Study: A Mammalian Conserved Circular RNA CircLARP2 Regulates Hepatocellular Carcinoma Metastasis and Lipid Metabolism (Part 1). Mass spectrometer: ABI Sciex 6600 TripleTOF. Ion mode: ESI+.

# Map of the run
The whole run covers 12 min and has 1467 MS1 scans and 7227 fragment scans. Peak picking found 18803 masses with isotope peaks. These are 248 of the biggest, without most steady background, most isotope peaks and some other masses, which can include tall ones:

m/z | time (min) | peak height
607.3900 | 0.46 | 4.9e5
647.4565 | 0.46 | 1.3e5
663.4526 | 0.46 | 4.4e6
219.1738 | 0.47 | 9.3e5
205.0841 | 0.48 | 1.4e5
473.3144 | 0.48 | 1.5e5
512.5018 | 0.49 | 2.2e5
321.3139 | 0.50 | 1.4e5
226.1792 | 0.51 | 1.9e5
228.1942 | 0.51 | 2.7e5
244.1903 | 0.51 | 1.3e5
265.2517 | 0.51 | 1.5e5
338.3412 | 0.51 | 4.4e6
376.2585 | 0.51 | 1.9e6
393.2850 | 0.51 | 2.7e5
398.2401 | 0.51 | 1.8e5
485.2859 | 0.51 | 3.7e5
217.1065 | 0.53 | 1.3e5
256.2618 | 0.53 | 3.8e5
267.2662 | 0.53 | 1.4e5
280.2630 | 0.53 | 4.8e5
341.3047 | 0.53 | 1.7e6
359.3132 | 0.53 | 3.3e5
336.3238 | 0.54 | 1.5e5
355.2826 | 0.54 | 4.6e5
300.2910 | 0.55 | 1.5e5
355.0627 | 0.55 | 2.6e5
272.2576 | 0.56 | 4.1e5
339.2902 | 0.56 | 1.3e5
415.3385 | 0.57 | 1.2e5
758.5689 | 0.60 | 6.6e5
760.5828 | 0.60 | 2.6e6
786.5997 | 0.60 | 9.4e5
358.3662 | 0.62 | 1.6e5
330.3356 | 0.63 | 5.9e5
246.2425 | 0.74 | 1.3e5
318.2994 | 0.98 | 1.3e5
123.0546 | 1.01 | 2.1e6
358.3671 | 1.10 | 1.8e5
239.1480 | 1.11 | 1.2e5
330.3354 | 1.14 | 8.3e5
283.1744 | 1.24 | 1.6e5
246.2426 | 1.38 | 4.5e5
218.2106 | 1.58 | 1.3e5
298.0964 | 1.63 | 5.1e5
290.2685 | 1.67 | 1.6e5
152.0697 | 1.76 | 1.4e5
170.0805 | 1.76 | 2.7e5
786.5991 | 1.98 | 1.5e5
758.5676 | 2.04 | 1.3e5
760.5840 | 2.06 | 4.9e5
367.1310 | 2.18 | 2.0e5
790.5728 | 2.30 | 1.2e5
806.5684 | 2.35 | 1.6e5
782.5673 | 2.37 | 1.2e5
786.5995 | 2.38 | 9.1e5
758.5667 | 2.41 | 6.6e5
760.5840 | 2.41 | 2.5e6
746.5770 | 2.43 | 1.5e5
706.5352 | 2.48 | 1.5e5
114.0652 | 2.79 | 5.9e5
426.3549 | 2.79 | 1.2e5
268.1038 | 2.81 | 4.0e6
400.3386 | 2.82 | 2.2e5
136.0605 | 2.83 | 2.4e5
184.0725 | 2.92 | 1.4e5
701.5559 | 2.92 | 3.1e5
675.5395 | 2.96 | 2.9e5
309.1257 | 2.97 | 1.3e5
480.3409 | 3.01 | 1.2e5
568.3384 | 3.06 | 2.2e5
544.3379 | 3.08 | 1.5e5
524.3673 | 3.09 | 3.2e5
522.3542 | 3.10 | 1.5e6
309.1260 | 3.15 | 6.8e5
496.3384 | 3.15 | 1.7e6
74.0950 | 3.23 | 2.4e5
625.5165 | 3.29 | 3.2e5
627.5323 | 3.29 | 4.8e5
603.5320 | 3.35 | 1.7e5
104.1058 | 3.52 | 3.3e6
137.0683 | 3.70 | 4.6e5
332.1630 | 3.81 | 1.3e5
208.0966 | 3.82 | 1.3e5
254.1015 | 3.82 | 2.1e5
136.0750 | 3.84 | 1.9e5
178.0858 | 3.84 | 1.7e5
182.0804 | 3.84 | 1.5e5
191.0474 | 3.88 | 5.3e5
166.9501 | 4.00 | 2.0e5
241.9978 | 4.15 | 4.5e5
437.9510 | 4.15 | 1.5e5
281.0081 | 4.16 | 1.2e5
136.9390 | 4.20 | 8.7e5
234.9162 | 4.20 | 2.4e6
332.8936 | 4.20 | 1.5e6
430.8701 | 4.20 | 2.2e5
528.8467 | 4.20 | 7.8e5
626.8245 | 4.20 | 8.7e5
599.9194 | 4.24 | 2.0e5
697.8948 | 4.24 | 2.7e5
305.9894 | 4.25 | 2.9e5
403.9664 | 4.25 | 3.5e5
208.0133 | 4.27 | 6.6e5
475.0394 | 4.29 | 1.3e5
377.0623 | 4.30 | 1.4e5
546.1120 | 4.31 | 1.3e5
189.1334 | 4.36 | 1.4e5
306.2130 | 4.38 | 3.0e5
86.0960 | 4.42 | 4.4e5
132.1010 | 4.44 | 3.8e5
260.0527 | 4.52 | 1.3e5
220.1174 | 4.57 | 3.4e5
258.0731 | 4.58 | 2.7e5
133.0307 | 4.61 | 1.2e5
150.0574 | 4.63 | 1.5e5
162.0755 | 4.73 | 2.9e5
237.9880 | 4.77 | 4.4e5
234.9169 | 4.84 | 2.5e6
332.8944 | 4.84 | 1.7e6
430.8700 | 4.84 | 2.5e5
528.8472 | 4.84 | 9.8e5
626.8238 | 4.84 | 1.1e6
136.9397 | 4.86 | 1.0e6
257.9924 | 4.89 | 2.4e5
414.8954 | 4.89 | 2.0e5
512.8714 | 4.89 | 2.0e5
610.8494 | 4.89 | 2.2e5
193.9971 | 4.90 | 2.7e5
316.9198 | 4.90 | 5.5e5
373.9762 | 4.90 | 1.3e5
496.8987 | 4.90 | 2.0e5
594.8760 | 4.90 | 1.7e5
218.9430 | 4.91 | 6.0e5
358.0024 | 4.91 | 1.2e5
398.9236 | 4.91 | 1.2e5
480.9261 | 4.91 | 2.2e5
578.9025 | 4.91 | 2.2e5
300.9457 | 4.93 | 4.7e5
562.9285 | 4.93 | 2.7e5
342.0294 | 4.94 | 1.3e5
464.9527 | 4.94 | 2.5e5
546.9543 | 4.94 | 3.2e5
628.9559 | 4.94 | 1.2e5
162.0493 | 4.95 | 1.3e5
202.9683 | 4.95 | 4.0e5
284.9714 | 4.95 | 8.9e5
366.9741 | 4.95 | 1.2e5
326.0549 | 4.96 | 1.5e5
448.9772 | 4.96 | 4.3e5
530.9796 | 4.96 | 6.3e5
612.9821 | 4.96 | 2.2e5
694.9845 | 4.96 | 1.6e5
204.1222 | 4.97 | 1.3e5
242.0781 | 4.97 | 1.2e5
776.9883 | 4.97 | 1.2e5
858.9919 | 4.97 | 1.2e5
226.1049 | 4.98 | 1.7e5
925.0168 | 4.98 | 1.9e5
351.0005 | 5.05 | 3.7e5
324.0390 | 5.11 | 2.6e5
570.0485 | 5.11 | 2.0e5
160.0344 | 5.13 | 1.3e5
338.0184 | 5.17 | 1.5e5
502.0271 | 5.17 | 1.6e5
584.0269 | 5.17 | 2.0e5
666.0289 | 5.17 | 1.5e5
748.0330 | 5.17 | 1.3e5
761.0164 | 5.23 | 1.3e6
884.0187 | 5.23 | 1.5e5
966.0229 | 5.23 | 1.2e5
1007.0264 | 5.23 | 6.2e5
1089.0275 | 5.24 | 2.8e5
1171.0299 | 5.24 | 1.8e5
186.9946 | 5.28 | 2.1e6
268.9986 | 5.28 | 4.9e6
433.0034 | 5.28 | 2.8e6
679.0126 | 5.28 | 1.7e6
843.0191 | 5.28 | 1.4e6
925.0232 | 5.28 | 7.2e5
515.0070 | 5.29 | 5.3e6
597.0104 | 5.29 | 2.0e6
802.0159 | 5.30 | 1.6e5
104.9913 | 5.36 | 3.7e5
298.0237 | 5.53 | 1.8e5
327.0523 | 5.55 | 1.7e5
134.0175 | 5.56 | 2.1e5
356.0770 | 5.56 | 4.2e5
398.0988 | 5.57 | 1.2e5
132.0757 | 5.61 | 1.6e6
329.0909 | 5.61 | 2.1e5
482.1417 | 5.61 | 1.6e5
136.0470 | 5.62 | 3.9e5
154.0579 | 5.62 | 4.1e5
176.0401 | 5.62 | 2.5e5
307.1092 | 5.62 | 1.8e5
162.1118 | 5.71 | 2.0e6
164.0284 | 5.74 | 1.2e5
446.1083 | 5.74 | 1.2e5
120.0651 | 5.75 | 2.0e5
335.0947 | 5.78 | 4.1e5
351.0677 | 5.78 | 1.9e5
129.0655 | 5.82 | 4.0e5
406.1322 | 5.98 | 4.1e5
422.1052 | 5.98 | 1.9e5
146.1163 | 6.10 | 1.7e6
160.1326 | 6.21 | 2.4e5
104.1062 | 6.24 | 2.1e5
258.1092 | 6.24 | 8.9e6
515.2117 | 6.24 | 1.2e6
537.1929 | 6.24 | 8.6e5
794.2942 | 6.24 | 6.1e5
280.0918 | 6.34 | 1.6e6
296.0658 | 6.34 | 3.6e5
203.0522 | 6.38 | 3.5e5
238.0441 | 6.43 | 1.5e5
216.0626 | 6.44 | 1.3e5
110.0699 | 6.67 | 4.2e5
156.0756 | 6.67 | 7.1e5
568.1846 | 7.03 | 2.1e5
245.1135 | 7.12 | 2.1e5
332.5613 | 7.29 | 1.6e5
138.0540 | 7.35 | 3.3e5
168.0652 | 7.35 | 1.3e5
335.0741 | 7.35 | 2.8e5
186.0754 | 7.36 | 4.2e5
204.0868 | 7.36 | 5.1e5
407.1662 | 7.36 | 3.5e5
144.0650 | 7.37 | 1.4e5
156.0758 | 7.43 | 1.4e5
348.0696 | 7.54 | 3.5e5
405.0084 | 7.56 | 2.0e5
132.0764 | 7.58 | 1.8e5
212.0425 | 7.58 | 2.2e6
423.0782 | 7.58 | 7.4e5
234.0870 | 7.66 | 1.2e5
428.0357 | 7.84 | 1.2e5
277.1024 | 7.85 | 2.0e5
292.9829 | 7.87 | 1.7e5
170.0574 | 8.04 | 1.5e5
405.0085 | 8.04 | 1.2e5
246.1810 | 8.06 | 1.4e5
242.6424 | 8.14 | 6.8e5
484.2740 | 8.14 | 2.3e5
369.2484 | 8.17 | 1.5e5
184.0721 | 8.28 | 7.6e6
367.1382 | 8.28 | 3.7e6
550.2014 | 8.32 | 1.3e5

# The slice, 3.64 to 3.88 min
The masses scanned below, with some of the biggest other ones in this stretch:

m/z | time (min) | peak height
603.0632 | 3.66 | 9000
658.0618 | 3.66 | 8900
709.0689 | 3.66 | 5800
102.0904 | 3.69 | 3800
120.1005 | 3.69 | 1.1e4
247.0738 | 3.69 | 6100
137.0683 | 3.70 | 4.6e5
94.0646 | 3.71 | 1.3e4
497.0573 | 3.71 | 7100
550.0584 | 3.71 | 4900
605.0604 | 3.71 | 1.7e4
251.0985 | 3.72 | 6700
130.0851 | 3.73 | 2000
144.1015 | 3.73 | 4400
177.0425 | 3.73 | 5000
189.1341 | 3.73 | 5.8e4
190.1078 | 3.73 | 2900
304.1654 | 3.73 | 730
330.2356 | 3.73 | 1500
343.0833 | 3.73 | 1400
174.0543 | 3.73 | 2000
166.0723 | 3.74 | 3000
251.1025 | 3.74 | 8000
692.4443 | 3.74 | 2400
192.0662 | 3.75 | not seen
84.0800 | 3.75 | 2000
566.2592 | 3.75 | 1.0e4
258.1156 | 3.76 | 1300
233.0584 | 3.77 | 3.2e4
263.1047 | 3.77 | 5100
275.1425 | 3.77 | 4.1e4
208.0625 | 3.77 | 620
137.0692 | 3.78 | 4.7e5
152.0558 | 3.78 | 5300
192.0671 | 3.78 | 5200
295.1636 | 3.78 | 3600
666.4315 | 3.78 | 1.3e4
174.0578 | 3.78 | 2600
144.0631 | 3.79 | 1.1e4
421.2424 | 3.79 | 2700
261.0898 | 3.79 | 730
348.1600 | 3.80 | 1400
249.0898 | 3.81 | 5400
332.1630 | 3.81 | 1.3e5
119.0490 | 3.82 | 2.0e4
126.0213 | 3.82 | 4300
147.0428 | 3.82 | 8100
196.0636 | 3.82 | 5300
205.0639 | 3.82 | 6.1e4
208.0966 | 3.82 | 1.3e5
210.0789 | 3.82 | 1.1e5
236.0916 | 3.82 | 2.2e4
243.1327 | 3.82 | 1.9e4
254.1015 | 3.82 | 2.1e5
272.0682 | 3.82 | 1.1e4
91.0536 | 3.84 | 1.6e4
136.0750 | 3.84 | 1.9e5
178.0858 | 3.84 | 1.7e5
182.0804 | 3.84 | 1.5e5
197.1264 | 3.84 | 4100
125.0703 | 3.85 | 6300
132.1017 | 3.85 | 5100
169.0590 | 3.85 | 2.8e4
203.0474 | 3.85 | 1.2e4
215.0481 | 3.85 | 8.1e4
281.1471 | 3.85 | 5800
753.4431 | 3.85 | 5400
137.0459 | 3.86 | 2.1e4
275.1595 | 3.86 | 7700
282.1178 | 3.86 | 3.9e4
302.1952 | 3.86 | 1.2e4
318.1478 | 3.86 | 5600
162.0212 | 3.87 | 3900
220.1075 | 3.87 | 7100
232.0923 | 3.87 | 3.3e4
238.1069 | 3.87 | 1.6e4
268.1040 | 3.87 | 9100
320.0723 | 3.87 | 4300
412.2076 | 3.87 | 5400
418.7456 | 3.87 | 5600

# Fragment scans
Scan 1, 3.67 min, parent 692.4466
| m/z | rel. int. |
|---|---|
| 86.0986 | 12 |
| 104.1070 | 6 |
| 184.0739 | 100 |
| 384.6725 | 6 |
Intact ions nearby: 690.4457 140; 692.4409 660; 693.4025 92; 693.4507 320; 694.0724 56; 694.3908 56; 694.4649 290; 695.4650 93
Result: Ion formula probably C35H67NO10P+.
Assigned peaks:
104.1070 = C5H14NO+

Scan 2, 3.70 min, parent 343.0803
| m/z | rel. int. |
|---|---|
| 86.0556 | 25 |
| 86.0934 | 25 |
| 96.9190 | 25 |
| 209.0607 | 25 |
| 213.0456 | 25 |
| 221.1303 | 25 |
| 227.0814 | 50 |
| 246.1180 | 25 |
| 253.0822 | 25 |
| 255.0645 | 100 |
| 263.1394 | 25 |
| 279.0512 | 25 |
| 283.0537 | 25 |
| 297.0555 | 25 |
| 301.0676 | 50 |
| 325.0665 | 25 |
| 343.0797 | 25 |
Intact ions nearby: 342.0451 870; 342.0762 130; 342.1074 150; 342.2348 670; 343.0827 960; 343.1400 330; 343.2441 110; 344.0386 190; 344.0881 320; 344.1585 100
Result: Ion formula probably C18H15O7+. Some main peaks are unassigned, so the spectrum may be mixed.

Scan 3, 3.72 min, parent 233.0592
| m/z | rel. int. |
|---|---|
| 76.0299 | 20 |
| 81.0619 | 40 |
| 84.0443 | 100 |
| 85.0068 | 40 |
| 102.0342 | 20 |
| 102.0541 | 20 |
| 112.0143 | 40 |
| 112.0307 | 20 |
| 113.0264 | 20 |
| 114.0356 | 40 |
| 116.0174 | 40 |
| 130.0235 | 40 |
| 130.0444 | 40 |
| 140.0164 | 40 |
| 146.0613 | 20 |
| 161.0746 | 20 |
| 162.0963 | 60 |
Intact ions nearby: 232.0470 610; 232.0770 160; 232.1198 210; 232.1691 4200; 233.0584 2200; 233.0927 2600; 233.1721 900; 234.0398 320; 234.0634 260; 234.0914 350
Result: Composition C8H13N2O4S+; not identified further. This scan alone may not settle the call. Confidence 0.91. The spectrum may be mixed.
Assigned peaks:
84.0443 = C4H6NO+
102.0342 = C7H4N+
102.0541 = C4H8NO2+
116.0174 = C4H6NOS+
140.0164 = C6H6NOS+
161.0746 = C6H13N2OS+

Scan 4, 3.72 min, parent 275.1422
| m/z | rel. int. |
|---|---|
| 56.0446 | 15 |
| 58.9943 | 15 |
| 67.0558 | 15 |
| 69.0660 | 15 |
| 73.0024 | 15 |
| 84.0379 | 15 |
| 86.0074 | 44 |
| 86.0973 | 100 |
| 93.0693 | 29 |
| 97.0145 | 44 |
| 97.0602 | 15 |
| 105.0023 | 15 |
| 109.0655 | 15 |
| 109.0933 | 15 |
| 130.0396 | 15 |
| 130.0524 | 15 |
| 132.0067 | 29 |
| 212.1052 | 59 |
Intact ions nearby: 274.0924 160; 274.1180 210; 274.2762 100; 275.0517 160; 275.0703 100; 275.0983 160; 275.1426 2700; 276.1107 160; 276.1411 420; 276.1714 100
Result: Ion C12H23N2O3S+, likely [M+H]+ of C12H22N2O3S; structure open. Confidence 0.75. Class: Carboxylic acids and derivatives. This scan alone may not settle the call.
Chance of each structure for C12H22N2O3S [M+H]+:
NC(=O)CCCCCCCC1NC(C(=O)O)CS1 (in silico) (11%)
not listed (89%)
Assigned peaks:
58.9943 = C2H3S+
86.0973 = C5H12N+
93.0693 = C7H9+
109.0655 = C7H9O+

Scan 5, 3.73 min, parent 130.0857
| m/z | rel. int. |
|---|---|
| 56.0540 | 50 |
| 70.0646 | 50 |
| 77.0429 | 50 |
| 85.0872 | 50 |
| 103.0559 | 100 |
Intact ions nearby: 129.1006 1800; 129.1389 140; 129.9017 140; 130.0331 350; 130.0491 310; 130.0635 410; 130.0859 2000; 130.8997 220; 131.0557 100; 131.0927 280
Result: Composition C6H12NO2+; not identified further. Some main peaks are unassigned, so the spectrum may be mixed.

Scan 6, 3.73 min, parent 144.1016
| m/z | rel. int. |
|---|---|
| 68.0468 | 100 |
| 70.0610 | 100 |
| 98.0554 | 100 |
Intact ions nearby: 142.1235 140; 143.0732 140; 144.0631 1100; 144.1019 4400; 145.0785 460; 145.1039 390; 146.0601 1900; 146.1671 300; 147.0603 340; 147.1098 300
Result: Composition C7H14NO2+; not identified further. Some main peaks are unassigned, so the spectrum may be mixed.

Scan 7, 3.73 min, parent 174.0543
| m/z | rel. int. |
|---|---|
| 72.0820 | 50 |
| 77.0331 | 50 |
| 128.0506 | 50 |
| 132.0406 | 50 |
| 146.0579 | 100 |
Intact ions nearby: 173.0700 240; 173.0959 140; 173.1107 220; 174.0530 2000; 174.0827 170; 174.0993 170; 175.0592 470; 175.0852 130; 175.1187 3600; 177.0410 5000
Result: Composition C10H8NO2+; not identified further.

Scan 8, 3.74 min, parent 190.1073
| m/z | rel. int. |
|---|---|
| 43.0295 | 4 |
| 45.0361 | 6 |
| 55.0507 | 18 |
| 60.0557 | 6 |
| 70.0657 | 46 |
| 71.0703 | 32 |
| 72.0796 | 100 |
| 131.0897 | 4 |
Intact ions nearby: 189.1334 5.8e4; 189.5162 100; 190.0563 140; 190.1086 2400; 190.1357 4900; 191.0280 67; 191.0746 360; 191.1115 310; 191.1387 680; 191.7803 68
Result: Composition C8H16NO4+; not identified further. Confidence 0.99.
Assigned peaks:
70.0657 = C4H8N+
72.0796 = C4H10N+

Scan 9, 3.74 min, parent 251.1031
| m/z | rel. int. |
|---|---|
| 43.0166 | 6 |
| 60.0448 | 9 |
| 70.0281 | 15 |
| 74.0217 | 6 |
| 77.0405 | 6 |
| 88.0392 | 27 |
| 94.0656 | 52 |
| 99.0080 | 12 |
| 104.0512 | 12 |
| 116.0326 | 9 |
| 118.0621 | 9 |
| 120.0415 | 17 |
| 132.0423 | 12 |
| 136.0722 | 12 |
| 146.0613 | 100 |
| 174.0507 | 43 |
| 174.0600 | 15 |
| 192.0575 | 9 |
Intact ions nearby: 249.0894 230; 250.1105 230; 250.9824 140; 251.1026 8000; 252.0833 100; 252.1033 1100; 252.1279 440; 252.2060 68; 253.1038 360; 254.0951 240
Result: Composition C12H15N2O4+; not identified further. This scan alone may not settle the call.

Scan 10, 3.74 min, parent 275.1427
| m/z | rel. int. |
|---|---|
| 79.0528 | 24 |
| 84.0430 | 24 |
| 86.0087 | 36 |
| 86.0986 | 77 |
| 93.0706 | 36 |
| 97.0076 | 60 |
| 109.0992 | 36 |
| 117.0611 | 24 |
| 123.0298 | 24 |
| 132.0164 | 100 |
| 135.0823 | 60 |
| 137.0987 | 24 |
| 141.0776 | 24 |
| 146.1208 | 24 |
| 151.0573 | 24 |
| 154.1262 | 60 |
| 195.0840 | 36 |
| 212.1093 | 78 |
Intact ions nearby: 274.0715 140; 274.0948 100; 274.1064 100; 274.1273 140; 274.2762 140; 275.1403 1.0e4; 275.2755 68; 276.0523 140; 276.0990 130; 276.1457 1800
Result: Composition C12H23N2O3S+; not identified further. This scan alone may not settle the call.

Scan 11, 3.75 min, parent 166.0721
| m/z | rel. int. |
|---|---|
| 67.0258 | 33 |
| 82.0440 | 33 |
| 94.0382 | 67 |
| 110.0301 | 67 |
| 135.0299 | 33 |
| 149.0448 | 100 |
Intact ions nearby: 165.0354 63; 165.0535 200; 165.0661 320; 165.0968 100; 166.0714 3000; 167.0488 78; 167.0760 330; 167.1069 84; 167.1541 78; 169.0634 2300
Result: Ion formula probably C6H8N5O+. This spectrum alone may not be enough to confirm it. Some main peaks are unassigned, so the spectrum may be mixed.

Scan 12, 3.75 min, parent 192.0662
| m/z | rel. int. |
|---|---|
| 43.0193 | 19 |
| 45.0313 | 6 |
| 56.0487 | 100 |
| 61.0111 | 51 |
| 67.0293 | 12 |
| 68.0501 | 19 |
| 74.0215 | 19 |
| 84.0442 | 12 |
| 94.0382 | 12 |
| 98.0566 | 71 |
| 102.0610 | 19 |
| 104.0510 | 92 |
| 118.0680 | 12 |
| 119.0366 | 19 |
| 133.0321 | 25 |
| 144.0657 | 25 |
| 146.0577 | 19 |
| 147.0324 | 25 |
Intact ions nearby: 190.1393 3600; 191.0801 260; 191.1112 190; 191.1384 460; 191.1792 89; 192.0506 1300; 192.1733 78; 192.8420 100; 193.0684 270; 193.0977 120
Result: By mass alone: 84.0442 C4H6NO+, 68.0501 C4H6N+, 67.0293 C3H3N2+, 56.0487 C3H6N+.

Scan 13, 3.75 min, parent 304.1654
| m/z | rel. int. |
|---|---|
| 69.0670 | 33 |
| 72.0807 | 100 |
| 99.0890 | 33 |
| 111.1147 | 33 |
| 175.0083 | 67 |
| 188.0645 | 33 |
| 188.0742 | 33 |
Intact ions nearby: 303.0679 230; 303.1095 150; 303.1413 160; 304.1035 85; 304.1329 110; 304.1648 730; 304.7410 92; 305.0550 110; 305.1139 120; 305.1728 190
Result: [M+H]+ of C16H21N3O3; a weak lead is Val-trp, CC(C)C(N)C(=O)NC(Cc1c[nH]c2ccccc12)C(=O)O or something close to it.

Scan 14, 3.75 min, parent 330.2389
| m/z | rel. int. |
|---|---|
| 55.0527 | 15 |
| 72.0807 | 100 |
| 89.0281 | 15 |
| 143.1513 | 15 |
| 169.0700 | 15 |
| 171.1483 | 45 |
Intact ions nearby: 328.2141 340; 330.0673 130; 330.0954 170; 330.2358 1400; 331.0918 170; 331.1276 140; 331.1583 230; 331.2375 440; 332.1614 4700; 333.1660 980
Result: Ion C16H32N3O4+, likely [M+H]+ of C16H31N3O4; structure open. Confidence 0.93.
Chance of each structure for C16H31N3O4 [M+H]+:
Val-Val-Leu, CC(C)CC(NC(=O)C(NC(=O)C(N)C(C)C)C(C)C)C(=O)O (29%)
Val-Val-Ile, CCC(C)C(NC(=O)C(NC(=O)C(N)C(C)C)C(C)C)C(=O)O (18%)
not listed (53%)
Assigned peaks:
72.0807 = C4H10N+
171.1483 = C9H19N2O+

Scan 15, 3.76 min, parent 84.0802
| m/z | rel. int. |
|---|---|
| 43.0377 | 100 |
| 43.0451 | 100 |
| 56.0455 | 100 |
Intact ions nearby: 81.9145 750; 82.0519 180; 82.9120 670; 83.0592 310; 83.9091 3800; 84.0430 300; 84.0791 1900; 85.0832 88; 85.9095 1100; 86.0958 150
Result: Ion formula probably C5H10N+. Some main peaks are unassigned, so the spectrum may be mixed. The spectrum may be mixed.

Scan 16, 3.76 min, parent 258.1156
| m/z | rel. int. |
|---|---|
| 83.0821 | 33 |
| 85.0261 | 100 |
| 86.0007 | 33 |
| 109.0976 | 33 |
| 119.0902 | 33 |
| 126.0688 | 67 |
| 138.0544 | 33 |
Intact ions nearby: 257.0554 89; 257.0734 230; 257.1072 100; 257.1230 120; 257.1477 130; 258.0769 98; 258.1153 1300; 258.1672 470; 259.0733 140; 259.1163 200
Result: Ion formula probably C12H20NO3S+. Another ion of the same compound would help confirm this. Some main peaks are unassigned, so the spectrum may be mixed.

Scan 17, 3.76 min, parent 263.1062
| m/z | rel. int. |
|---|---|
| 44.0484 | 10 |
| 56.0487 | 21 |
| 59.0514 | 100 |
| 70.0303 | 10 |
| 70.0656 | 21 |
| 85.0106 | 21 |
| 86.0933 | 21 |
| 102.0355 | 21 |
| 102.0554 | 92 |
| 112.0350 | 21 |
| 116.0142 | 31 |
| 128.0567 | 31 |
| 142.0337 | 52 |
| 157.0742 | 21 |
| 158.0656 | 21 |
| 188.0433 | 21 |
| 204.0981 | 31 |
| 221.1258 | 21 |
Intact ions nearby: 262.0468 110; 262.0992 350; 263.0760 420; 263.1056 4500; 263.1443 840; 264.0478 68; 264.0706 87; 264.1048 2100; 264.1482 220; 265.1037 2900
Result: By mass alone: 102.0554 C4H8NO2+, 70.0656 C4H8N+, 56.0487 C3H6N+, 44.0484 C2H6N+. Commonly read as 70.0656 (proline immonium), though other structures fit.

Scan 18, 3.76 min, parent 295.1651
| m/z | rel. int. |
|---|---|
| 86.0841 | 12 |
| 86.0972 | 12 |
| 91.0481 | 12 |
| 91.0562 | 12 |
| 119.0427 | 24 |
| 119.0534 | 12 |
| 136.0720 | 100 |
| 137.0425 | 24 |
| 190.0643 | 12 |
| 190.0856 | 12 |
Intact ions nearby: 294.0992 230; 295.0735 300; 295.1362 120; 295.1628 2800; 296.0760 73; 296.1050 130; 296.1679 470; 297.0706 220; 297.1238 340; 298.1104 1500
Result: [M+H]+ of C15H22N2O4; probably H-Tyr-Leu-OH, CC(C)CC(NC(=O)C(N)Cc1ccc(O)cc1)C(=O)O or a near isomer. This scan alone may not settle the call. Confidence 0.89.
Chance of each structure for C15H22N2O4 [M+H]+:
H-Tyr-Leu-OH, CC(C)CC(NC(=O)C(N)Cc1ccc(O)cc1)C(=O)O (36%)
H-Tyr-Ile-OH, CCC(C)C(NC(=O)C(N)Cc1ccc(O)cc1)C(=O)O (8%)
not listed (56%)
Assigned peaks:
86.0972 = C5H12N+
190.0856 = C11H12NO2+

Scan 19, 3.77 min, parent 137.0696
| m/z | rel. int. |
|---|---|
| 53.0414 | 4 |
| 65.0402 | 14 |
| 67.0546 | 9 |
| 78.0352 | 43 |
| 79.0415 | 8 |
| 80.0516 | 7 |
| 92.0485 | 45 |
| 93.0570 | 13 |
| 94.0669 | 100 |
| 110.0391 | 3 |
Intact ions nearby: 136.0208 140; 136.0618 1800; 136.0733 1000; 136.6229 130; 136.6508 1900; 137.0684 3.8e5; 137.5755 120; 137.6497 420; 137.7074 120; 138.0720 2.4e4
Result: Composition C7H9N2O+; not identified further.

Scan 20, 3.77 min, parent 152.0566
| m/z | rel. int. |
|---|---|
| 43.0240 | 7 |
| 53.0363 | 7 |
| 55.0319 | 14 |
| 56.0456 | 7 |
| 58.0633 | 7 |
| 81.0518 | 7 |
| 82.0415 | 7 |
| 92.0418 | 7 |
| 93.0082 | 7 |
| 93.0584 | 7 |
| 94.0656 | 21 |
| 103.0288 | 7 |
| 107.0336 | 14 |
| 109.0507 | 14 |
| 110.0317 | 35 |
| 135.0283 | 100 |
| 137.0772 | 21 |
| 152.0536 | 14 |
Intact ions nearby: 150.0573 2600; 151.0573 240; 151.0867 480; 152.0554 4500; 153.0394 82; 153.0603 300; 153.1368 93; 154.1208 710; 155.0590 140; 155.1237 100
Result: Composition C5H6N5O+; not identified further.

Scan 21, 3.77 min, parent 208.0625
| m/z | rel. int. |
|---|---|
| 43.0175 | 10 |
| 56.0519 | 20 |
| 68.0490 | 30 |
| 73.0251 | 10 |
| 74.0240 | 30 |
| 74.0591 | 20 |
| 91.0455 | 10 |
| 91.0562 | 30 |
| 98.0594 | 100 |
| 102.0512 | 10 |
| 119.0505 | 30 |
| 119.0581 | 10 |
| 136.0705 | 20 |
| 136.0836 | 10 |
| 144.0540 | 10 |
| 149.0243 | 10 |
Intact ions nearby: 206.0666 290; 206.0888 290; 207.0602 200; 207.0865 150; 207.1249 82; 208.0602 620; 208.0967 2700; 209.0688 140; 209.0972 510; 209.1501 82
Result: By mass alone: 74.0591 C3H8NO+, 74.0240 C2H4NO2+, 68.0490 C4H6N+, 43.0175 C2H3O+. The spectrum may be mixed.

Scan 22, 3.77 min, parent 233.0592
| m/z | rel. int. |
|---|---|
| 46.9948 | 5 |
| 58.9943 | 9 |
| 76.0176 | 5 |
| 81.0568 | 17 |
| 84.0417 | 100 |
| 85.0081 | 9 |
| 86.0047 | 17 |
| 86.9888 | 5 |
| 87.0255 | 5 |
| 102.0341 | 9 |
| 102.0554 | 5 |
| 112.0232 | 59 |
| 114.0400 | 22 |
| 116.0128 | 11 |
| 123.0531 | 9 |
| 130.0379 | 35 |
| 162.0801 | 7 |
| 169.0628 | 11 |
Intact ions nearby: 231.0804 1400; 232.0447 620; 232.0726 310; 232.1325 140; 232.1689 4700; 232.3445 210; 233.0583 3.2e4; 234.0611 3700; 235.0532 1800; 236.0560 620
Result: Ion formula probably C8H13N2O4S+.

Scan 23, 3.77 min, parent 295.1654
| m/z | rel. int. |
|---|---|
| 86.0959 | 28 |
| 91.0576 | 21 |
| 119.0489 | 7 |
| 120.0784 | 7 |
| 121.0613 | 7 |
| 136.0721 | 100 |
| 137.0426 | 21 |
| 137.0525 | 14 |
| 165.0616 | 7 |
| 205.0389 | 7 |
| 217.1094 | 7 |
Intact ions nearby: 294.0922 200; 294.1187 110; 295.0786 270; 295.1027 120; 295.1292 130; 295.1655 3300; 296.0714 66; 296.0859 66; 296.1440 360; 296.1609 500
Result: [M+H]+ of C15H22N2O4; probably H-Tyr-Leu-OH, CC(C)CC(NC(=O)C(N)Cc1ccc(O)cc1)C(=O)O or a near isomer. Confidence 0.90. Class: Carboxylic acids and derivatives.
Chance of each structure for C15H22N2O4 [M+H]+:
H-Tyr-Leu-OH, CC(C)CC(NC(=O)C(N)Cc1ccc(O)cc1)C(=O)O (38%)
H-Tyr-Ile-OH, CCC(C)C(NC(=O)C(N)Cc1ccc(O)cc1)C(=O)O (9%)
not listed (53%)
Assigned peaks:
86.0959 = C5H12N+
119.0489 = C8H7O+
121.0613 = C3H9N2O3+

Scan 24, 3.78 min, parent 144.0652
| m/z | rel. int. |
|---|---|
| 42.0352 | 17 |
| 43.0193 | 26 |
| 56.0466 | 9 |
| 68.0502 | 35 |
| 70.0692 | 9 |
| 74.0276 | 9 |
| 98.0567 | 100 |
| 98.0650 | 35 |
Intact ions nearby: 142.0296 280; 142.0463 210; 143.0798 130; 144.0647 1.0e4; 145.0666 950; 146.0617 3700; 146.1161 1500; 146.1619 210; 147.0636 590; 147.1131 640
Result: Composition C6H10NO3+; not identified further. Possibly formed in the source.

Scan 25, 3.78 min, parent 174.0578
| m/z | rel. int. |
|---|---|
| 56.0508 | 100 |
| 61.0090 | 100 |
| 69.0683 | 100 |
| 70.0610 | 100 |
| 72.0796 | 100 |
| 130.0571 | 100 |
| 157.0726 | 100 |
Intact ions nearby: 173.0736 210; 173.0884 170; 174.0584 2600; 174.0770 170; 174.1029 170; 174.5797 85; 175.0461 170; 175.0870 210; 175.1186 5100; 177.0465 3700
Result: Ion formula probably C7H12NO2S+. Another ion of the same compound would help confirm this. Some main peaks are unassigned, so the spectrum may be mixed.

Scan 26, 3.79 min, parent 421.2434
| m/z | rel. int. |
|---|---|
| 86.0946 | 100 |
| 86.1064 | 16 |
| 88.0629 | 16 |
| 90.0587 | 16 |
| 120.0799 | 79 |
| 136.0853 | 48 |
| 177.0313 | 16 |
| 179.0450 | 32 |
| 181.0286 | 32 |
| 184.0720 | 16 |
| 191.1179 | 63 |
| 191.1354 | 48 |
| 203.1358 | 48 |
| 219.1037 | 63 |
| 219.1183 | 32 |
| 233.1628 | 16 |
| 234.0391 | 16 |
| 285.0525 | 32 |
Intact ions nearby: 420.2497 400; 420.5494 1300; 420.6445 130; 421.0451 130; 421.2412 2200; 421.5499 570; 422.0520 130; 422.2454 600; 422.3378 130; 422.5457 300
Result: Ion formula probably C21H33N4O5+. This scan alone may not settle the call. Confidence 0.73. The spectrum may be mixed.
Assigned peaks:
120.0799 = C8H10N+
179.0450 = C8H7N2O3+
191.1179 = C11H15N2O+
233.1628 = C14H21N2O+
234.0391 = C11H8NO5+

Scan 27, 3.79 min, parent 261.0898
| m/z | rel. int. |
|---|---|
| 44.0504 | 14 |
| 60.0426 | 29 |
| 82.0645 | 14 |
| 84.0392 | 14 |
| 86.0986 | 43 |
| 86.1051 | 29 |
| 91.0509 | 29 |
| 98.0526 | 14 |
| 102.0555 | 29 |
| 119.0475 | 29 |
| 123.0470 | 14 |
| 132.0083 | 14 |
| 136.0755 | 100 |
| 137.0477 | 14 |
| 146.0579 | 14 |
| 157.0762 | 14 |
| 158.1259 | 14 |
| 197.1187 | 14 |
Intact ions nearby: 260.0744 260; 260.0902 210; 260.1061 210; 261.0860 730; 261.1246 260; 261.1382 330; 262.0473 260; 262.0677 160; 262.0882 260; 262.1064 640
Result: By mass alone: 102.0555 C4H8NO2+, 44.0504 C2H6N+.

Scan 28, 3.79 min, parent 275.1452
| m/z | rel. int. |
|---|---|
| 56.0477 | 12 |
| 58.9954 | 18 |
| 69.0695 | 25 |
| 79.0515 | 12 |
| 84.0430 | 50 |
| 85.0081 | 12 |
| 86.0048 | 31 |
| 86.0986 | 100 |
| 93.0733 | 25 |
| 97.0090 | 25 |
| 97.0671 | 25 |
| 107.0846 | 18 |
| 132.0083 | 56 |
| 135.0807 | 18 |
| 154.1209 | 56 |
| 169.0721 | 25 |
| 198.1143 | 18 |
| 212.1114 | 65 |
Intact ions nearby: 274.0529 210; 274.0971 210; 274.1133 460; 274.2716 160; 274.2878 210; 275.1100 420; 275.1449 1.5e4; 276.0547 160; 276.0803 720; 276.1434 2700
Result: By mass alone: 69.0695 C5H9+.

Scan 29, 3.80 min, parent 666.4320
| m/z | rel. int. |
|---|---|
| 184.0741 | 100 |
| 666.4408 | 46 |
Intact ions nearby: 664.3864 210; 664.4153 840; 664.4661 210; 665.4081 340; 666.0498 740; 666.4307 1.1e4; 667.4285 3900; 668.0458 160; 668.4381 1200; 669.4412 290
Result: Tentatively the lipid PC 25:1;O2 (C33H64NO10P, [M+H]+). Confidence 0.67.

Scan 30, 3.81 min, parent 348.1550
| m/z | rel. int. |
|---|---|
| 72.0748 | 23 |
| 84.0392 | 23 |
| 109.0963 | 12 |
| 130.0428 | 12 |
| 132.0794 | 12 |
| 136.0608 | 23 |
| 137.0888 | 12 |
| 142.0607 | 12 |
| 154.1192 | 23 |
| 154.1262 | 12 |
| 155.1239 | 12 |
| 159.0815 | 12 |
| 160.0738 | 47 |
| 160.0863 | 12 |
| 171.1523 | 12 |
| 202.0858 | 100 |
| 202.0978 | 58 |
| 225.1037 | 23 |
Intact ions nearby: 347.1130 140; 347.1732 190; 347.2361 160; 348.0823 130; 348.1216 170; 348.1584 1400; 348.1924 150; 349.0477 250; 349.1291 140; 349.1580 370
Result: Ion C17H22N3O5+, likely [M+H]+ of C17H21N3O5; structure open. Confidence 0.71. Class: Carboxylic acids and derivatives.
Chance of each structure for C17H21N3O5 [M+H]+:
COC(=O)C(Cc1c[nH]c2ccccc12)NC(=O)CCC(N)C(=O)O (in silico) (11%)
Cc1cccc2[nH]cc(CC(NC(=O)CCC(N)C(=O)O)C(=O)O)c12 (in silico) (3%)
not listed (86%)
Assigned peaks:
132.0794 = C9H10N+
136.0608 = C4H10NO4+
142.0607 = C5H8N3O2+
160.0863 = C9H10N3+
202.0858 = C12H12NO2+
202.0978 = C11H12N3O+

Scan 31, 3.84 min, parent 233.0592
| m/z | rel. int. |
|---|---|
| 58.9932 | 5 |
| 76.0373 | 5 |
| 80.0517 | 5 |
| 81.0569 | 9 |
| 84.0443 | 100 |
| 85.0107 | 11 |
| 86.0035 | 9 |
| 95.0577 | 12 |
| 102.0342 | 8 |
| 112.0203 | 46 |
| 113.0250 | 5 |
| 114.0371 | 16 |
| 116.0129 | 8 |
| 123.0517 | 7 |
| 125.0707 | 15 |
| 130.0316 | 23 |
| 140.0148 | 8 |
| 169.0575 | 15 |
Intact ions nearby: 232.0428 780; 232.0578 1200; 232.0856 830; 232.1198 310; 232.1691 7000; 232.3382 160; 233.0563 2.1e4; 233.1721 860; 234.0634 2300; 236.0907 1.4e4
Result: Composition C8H13N2O4S+; not identified further. Confidence 0.93.
Assigned peaks:
84.0443 = C4H6NO+
85.0107 = C4H5S+
102.0342 = C7H4N+
112.0203 = C5H6NS+
114.0371 = C5H8NS+
125.0707 = C6H9N2O+
130.0316 = C5H8NOS+

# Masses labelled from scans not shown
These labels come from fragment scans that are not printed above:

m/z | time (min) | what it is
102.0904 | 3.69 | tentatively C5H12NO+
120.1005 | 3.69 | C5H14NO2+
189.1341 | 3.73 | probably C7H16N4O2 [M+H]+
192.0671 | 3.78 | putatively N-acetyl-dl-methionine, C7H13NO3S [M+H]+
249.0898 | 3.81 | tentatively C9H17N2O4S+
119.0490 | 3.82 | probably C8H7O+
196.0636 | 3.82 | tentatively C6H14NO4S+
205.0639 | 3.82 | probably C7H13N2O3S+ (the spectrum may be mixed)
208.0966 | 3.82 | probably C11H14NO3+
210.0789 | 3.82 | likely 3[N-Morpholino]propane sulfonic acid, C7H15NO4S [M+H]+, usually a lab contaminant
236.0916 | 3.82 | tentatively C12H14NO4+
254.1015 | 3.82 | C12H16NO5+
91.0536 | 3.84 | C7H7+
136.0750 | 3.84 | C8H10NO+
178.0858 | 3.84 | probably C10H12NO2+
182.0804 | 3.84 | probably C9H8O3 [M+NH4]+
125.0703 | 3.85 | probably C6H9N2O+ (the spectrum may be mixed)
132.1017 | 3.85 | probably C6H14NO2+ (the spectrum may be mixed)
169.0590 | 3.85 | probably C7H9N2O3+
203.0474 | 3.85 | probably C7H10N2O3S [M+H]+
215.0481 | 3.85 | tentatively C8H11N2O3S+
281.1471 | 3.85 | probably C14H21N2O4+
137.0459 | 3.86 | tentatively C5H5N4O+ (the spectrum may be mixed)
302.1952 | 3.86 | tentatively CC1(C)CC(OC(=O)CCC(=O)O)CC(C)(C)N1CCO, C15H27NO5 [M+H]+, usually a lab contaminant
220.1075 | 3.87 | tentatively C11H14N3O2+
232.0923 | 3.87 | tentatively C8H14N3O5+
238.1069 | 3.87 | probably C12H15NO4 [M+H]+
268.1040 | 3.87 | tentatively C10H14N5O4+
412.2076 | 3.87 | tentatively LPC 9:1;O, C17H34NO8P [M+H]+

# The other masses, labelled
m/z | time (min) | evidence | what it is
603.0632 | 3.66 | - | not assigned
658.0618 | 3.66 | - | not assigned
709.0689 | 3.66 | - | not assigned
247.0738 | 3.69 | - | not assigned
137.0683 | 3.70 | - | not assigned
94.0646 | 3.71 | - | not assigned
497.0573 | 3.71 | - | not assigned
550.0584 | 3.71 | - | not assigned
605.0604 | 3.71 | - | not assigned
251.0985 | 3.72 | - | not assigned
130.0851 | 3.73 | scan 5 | probably C6H12NO2+ (the spectrum may be mixed)
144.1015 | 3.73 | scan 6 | probably C7H14NO2+ (the spectrum may be mixed)
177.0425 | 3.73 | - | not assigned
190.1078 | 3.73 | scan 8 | C8H16NO4+
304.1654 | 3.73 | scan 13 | tentatively Val-trp or an isomer, C16H21N3O3 [M+H]+
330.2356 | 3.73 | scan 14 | probably C16H31N3O4 [M+H]+
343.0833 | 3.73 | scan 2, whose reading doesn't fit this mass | not assigned
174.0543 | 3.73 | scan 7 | probably C10H8NO2+
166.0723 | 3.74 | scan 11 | tentatively C6H8N5O+ (the spectrum may be mixed)
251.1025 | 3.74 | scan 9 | probably C12H15N2O4+
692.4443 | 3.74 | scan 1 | tentatively C35H67NO10P+
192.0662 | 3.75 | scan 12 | not assigned
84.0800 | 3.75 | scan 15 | tentatively C5H10N+ (the spectrum may be mixed)
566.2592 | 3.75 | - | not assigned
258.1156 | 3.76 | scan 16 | tentatively C12H20NO3S+ (the spectrum may be mixed)
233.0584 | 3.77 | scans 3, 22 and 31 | probably C8H13N2O4S+ (the spectrum may be mixed)
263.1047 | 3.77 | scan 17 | not assigned
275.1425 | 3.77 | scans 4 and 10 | probably C12H22N2O3S [M+H]+
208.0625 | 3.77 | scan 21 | not assigned
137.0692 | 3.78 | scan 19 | probably C7H9N2O+
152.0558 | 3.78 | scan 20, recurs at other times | probably C5H6N5O+ (perhaps background, or a peak's tail)
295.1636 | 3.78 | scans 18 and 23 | likely H-Tyr-Leu-OH or an isomer, C15H22N2O4 [M+H]+
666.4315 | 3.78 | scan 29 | tentatively PC 25:1;O2, C33H64NO10P [M+H]+
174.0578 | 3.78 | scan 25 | tentatively C7H12NO2S+ (the spectrum may be mixed)
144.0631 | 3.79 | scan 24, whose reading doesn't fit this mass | not assigned
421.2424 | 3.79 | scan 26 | tentatively C21H33N4O5+ (the spectrum may be mixed)
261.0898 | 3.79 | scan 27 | not assigned
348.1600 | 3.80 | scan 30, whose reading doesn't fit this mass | not assigned
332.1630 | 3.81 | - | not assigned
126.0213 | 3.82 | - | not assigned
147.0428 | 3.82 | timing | probably [M+H-H2O]+ of the molecule that gives 182.0804 (C9H8O3)
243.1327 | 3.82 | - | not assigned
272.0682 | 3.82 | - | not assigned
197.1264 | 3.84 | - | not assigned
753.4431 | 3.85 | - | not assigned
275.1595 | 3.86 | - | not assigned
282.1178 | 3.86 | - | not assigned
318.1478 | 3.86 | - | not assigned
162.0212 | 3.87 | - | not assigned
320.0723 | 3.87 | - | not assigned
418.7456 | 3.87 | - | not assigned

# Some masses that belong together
- At 3.84 min, 2 masses probably come from one molecule, C9H8O3: 182.0804 [M+NH4]+ and 147.0428 [M+H-H2O]+.